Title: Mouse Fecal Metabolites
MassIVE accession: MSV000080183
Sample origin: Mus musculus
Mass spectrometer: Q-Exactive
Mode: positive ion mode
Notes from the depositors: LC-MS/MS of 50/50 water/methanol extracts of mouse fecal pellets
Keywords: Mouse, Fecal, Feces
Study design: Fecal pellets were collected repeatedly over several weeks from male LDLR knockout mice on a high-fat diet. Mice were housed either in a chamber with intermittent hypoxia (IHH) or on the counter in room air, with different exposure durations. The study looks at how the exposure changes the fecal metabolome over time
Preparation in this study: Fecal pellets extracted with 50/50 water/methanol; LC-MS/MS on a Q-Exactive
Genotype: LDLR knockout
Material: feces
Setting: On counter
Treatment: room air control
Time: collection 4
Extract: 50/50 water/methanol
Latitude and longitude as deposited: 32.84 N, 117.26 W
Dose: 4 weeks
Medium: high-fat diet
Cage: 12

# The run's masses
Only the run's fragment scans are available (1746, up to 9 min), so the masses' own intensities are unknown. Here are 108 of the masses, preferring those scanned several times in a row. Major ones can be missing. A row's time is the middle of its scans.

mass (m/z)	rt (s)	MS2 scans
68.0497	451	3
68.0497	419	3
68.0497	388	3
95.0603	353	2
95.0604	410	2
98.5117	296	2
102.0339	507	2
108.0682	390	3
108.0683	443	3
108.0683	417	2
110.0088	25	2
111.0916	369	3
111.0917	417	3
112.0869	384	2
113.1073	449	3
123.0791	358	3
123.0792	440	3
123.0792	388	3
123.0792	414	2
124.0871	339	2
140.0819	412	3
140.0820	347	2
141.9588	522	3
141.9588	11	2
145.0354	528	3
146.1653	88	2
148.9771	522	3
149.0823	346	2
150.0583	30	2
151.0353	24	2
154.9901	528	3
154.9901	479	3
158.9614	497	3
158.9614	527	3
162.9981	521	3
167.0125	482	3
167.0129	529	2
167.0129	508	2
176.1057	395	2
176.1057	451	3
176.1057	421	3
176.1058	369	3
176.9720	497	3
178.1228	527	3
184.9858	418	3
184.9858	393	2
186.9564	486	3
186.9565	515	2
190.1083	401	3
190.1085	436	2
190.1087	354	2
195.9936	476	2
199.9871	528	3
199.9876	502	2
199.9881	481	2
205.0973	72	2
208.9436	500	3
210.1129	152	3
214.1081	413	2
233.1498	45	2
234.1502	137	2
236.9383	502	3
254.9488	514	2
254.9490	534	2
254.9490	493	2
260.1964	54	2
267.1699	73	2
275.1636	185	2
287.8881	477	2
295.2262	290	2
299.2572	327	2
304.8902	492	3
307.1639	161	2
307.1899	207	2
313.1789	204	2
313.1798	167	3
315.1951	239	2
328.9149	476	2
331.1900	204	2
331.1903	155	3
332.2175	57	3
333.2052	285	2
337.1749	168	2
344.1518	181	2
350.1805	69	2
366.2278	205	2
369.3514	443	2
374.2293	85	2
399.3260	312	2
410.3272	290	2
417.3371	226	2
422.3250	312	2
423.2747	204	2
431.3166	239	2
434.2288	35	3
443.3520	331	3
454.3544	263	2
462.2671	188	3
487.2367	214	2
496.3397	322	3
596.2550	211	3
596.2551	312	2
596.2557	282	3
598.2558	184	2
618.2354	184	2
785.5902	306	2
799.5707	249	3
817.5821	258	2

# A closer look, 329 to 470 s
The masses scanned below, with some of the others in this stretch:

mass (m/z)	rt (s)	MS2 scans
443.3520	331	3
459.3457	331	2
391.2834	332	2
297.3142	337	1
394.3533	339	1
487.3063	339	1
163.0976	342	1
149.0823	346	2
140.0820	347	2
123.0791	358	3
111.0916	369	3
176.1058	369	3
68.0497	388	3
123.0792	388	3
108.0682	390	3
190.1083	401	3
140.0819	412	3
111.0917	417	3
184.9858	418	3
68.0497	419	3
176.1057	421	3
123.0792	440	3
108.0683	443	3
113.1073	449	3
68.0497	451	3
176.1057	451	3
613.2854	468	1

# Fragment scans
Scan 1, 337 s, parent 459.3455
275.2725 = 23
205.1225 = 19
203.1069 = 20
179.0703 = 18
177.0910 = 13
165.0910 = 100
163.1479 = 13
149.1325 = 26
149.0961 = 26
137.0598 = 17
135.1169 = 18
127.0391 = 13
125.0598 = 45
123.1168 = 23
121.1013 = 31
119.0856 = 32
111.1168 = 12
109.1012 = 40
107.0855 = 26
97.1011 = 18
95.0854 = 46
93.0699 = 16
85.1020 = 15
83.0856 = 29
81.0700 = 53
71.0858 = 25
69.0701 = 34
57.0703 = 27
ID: The ion is C29H47O4+. (p = 0.94).
Annotated peaks: 57.0703 C4H9+; 69.0701 C5H9+; 71.0858 C5H11+; 81.0700 C6H9+; 83.0856 C6H11+; 85.1020 C6H13+; 93.0699 C7H9+; 95.0854 C7H11+; 97.1011 C7H13+; 107.0855 C8H11+; 109.1012 C8H13+; 111.1168 C8H15+; 119.0856 C9H11+; 121.1013 C9H13+; 123.1168 C9H15+; 125.0598 C7H9O2+; 127.0391 C6H7O3+; 135.1169 C10H15+; 137.0598 C8H9O2+; 149.0961 C10H13O+; 149.1325 C11H17+; 163.1479 C12H19+; 165.0910 C10H13O2+; 177.0910 C11H13O2+; 179.0703 C10H11O3+; 203.1069 C13H15O2+; 205.1225 C13H17O2+; 275.2725 C20H35+ loss of C9H12O4

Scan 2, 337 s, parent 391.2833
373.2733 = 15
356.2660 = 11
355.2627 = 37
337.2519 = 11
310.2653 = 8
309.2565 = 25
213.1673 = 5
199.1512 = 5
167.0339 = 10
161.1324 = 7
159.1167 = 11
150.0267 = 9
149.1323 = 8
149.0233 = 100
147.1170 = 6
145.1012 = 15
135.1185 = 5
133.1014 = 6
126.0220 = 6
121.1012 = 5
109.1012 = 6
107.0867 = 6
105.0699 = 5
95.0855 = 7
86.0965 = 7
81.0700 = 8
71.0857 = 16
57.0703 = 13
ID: The ion is C24H39O4+. (p = 1.00). Likely class: Steroids and steroid derivatives.
Annotated peaks: 57.0703 C4H9+; 71.0857 C5H11+; 81.0700 C6H9+; 95.0855 C7H11+; 105.0699 C8H9+; 107.0867 C8H11+; 109.1012 C8H13+; 121.1012 C9H13+; 133.1014 C10H13+; 145.1012 C11H13+; 147.1170 C11H15+; 149.0233 C8H5O3+; 149.1323 C11H17+; 159.1167 C12H15+; 161.1324 C12H17+; 167.0339 C8H7O4+; 309.2565 C23H33+; 337.2519 C24H33O+ loss of 3 H2O; 355.2627 C24H35O2+ loss of 2 H2O; 373.2733 C24H37O3+ loss of H2O

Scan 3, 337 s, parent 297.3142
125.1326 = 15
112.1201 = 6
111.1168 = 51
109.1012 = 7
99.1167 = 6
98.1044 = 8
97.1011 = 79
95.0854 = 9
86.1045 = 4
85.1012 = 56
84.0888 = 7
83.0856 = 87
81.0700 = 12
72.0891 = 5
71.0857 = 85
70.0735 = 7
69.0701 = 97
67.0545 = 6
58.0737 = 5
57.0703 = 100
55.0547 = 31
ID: The ion is C20H41O+. (p = 1.00).
Annotated peaks: 55.0547 C4H7+; 57.0703 C4H9+; 67.0545 C5H7+; 69.0701 C5H9+; 71.0857 C5H11+; 81.0700 C6H9+; 83.0856 C6H11+; 85.1012 C6H13+; 95.0854 C7H11+; 97.1011 C7H13+; 99.1167 C7H15+ loss of C13H26O; 109.1012 C8H13+; 111.1168 C8H15+ loss of C12H26O; 125.1326 C9H17+ loss of C11H24O

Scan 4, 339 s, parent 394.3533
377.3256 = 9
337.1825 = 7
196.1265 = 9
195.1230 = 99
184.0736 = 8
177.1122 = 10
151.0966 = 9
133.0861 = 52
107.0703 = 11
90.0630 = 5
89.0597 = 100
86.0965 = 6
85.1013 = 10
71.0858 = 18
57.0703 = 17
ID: C21H48NO5+; most likely C21H44O5 as [M+NH4]+. No structure assigned. (p = 0.98). Likely class: Organooxygen compounds.
Annotated peaks: 57.0703 C4H9+; 71.0858 C5H11+; 85.1013 C6H13+; 107.0703 C4H11O3+; 151.0966 C6H15O4+; 195.1230 C8H19O5+ loss of C13H29N; 377.3256 C21H45O5+ loss of NH3

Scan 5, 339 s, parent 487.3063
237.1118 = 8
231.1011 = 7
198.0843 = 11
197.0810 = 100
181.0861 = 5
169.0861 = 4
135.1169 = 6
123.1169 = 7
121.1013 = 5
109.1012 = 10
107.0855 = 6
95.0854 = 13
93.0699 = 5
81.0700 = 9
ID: The ion is C29H43O6+. (p = 1.00). Likely class: Prenol lipids.
Annotated peaks: 81.0700 C6H9+; 93.0699 C7H9+; 95.0854 C7H11+; 107.0855 C8H11+; 109.1012 C8H13+; 121.1013 C9H13+; 123.1169 C9H15+; 135.1169 C10H15+; 169.0861 C9H13O3+; 181.0861 C10H13O3+; 197.0810 C10H13O4+; 231.1011 C14H15O3+; 237.1118 C13H17O4+

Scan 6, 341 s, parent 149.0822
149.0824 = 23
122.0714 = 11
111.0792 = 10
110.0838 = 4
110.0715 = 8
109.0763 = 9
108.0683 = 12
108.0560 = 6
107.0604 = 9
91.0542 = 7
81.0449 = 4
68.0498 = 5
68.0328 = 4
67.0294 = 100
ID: The ion is C7H9N4+. (p = 1.00).
Annotated peaks: 67.0294 C3H3N2+ loss of C4H6N2; 68.0498 C4H6N+ loss of C3H3N3; 81.0449 C4H5N2+ loss of C3H4N2; 107.0604 C6H7N2+ loss of CH2N2; 108.0560 C5H6N3+ loss of C2H3N; 109.0763 C6H9N2+ loss of CN2; 110.0715 C5H8N3+ loss of C2HN; 122.0714 C6H8N3+ loss of HCN; 149.0824 precursor

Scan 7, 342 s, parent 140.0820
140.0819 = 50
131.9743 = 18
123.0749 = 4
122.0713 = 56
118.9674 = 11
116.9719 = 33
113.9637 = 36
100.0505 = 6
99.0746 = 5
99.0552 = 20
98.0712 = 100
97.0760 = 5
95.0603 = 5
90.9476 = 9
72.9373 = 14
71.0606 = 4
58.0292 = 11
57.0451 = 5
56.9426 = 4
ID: C6H10N3O+; most likely C6H9N3O as [M+H]+. No structure assigned. (p = 0.99). Likely class: Organonitrogen compounds.
Annotated peaks: 57.0451 C2H5N2+ loss of C4H5NO; 58.0292 C2H4NO+ loss of C4H6N2; 71.0606 C3H7N2+ loss of C3H3NO; 95.0603 C5H7N2+ loss of CH3NO; 97.0760 C5H9N2+ loss of HNCO; 98.0712 C4H8N3+ loss of C2H2O; 99.0552 C4H7N2O+ loss of C2H3N; 100.0505 C3H6N3O+ loss of C3H4; 122.0713 C6H8N3+ loss of H2O; 140.0819 precursor

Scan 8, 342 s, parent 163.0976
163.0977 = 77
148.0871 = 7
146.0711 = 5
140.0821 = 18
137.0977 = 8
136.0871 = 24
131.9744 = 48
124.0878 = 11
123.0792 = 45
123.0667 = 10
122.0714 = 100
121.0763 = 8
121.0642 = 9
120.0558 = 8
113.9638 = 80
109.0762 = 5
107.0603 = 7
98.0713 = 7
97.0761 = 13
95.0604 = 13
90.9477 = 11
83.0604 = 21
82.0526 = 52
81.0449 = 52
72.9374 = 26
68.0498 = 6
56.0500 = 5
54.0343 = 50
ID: The ion is C8H11N4+. (p = 1.00).
Annotated peaks: 54.0343 C3H4N+ loss of C5H7N3; 56.0500 C3H6N+ loss of C5H5N3; 68.0498 C4H6N+ loss of C4H5N3; 81.0449 C4H5N2+ loss of C4H6N2; 83.0604 C4H7N2+ loss of C4H4N2; 95.0604 C5H7N2+ loss of C3H4N2; 97.0761 C5H9N2+ loss of C3H2N2; 98.0713 C4H8N3+ loss of C4H3N; 107.0603 C6H7N2+ loss of C2H4N2; 109.0762 C6H9N2+ loss of C2H2N2; 120.0558 C6H6N3+ loss of C2H5N; 121.0763 C7H9N2+ loss of CH2N2; 122.0714 C6H8N3+ loss of C2H3N; 123.0667 C5H7N4+ loss of C3H4; 124.0878 C6H10N3+ loss of C2HN; 136.0871 C7H10N3+ loss of HCN; 146.0711 C8H8N3+ loss of NH3; 163.0977 precursor

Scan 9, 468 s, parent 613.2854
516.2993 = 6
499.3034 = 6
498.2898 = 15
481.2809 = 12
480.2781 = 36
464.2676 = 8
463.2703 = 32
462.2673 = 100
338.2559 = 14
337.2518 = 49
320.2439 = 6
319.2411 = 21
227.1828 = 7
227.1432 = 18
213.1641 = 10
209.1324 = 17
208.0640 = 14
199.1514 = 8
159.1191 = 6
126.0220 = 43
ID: Tentatively 3-Sulfocholyltaurine, CC(CCC(=O)NCCS(=O)(=O)O)C1CCC2C3C(O)CC4CC(OS(=O)(=O)O)CCC4(C)C3CC(O)C12C or a related isomer (C26H45NO10S2, [M+NH4]+). (p = 0.52).
Structure candidates for C26H45NO10S2 [M+NH4]+, most likely first: 3-Sulfocholyltaurine, CC(CCC(=O)NCCS(=O)(=O)O)C1CCC2C3C(O)CC4CC(OS(=O)(=O)O)CCC4(C)C3CC(O)C12C (28%); CC(CCC(=O)NCCS(=O)(=O)O)C1CCC2C3C(OS(=O)(=O)O)CC4CC(O)CCC4(C)C3CC(O)C12C (14%); CC(CCC(=O)NCCS(=O)(=O)O)C1CCC2C3C(O)CC4CC(O)CCC4(C)C3CC(OS(=O)(=O)O)C12C (in silico) (3%); something else (55%)
Annotated peaks: 126.0220 C2H8NO3S+; 159.1191 C9H19S+; 199.1514 C12H23S+; 208.0640 C7H14NO4S+; 213.1641 C16H21+; 227.1432 C16H19O+; 227.1828 C14H27S+; 498.2898 C23H48NO6S2+ loss of C3HNO4; 516.2993 C26H46NO7S+ loss of H3NO3S

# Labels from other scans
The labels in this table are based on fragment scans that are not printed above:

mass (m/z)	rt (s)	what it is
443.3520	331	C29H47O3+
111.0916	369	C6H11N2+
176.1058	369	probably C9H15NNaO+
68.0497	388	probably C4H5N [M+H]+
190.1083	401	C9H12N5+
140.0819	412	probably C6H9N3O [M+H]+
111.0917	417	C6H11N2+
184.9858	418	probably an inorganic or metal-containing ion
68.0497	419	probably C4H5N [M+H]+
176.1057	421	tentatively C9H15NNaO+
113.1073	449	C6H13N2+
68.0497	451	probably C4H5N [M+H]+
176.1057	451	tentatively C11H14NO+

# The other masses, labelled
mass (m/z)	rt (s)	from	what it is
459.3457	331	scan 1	C29H47O4+
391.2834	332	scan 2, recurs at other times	C24H39O4+ (perhaps background, or a peak's tail)
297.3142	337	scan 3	C20H41O+
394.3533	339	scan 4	probably C21H44O5 [M+NH4]+
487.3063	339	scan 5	C29H43O6+
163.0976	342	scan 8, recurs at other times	C8H11N4+ (perhaps background, or a peak's tail)
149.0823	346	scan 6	C7H9N4+
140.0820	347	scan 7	probably C6H9N3O [M+H]+
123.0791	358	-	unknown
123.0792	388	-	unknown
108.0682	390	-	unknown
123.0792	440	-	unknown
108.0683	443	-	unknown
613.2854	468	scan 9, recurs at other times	tentatively 3-Sulfocholyltaurine or an isomer, C26H45NO10S2 [M+NH4]+ (perhaps background, or a peak's tail)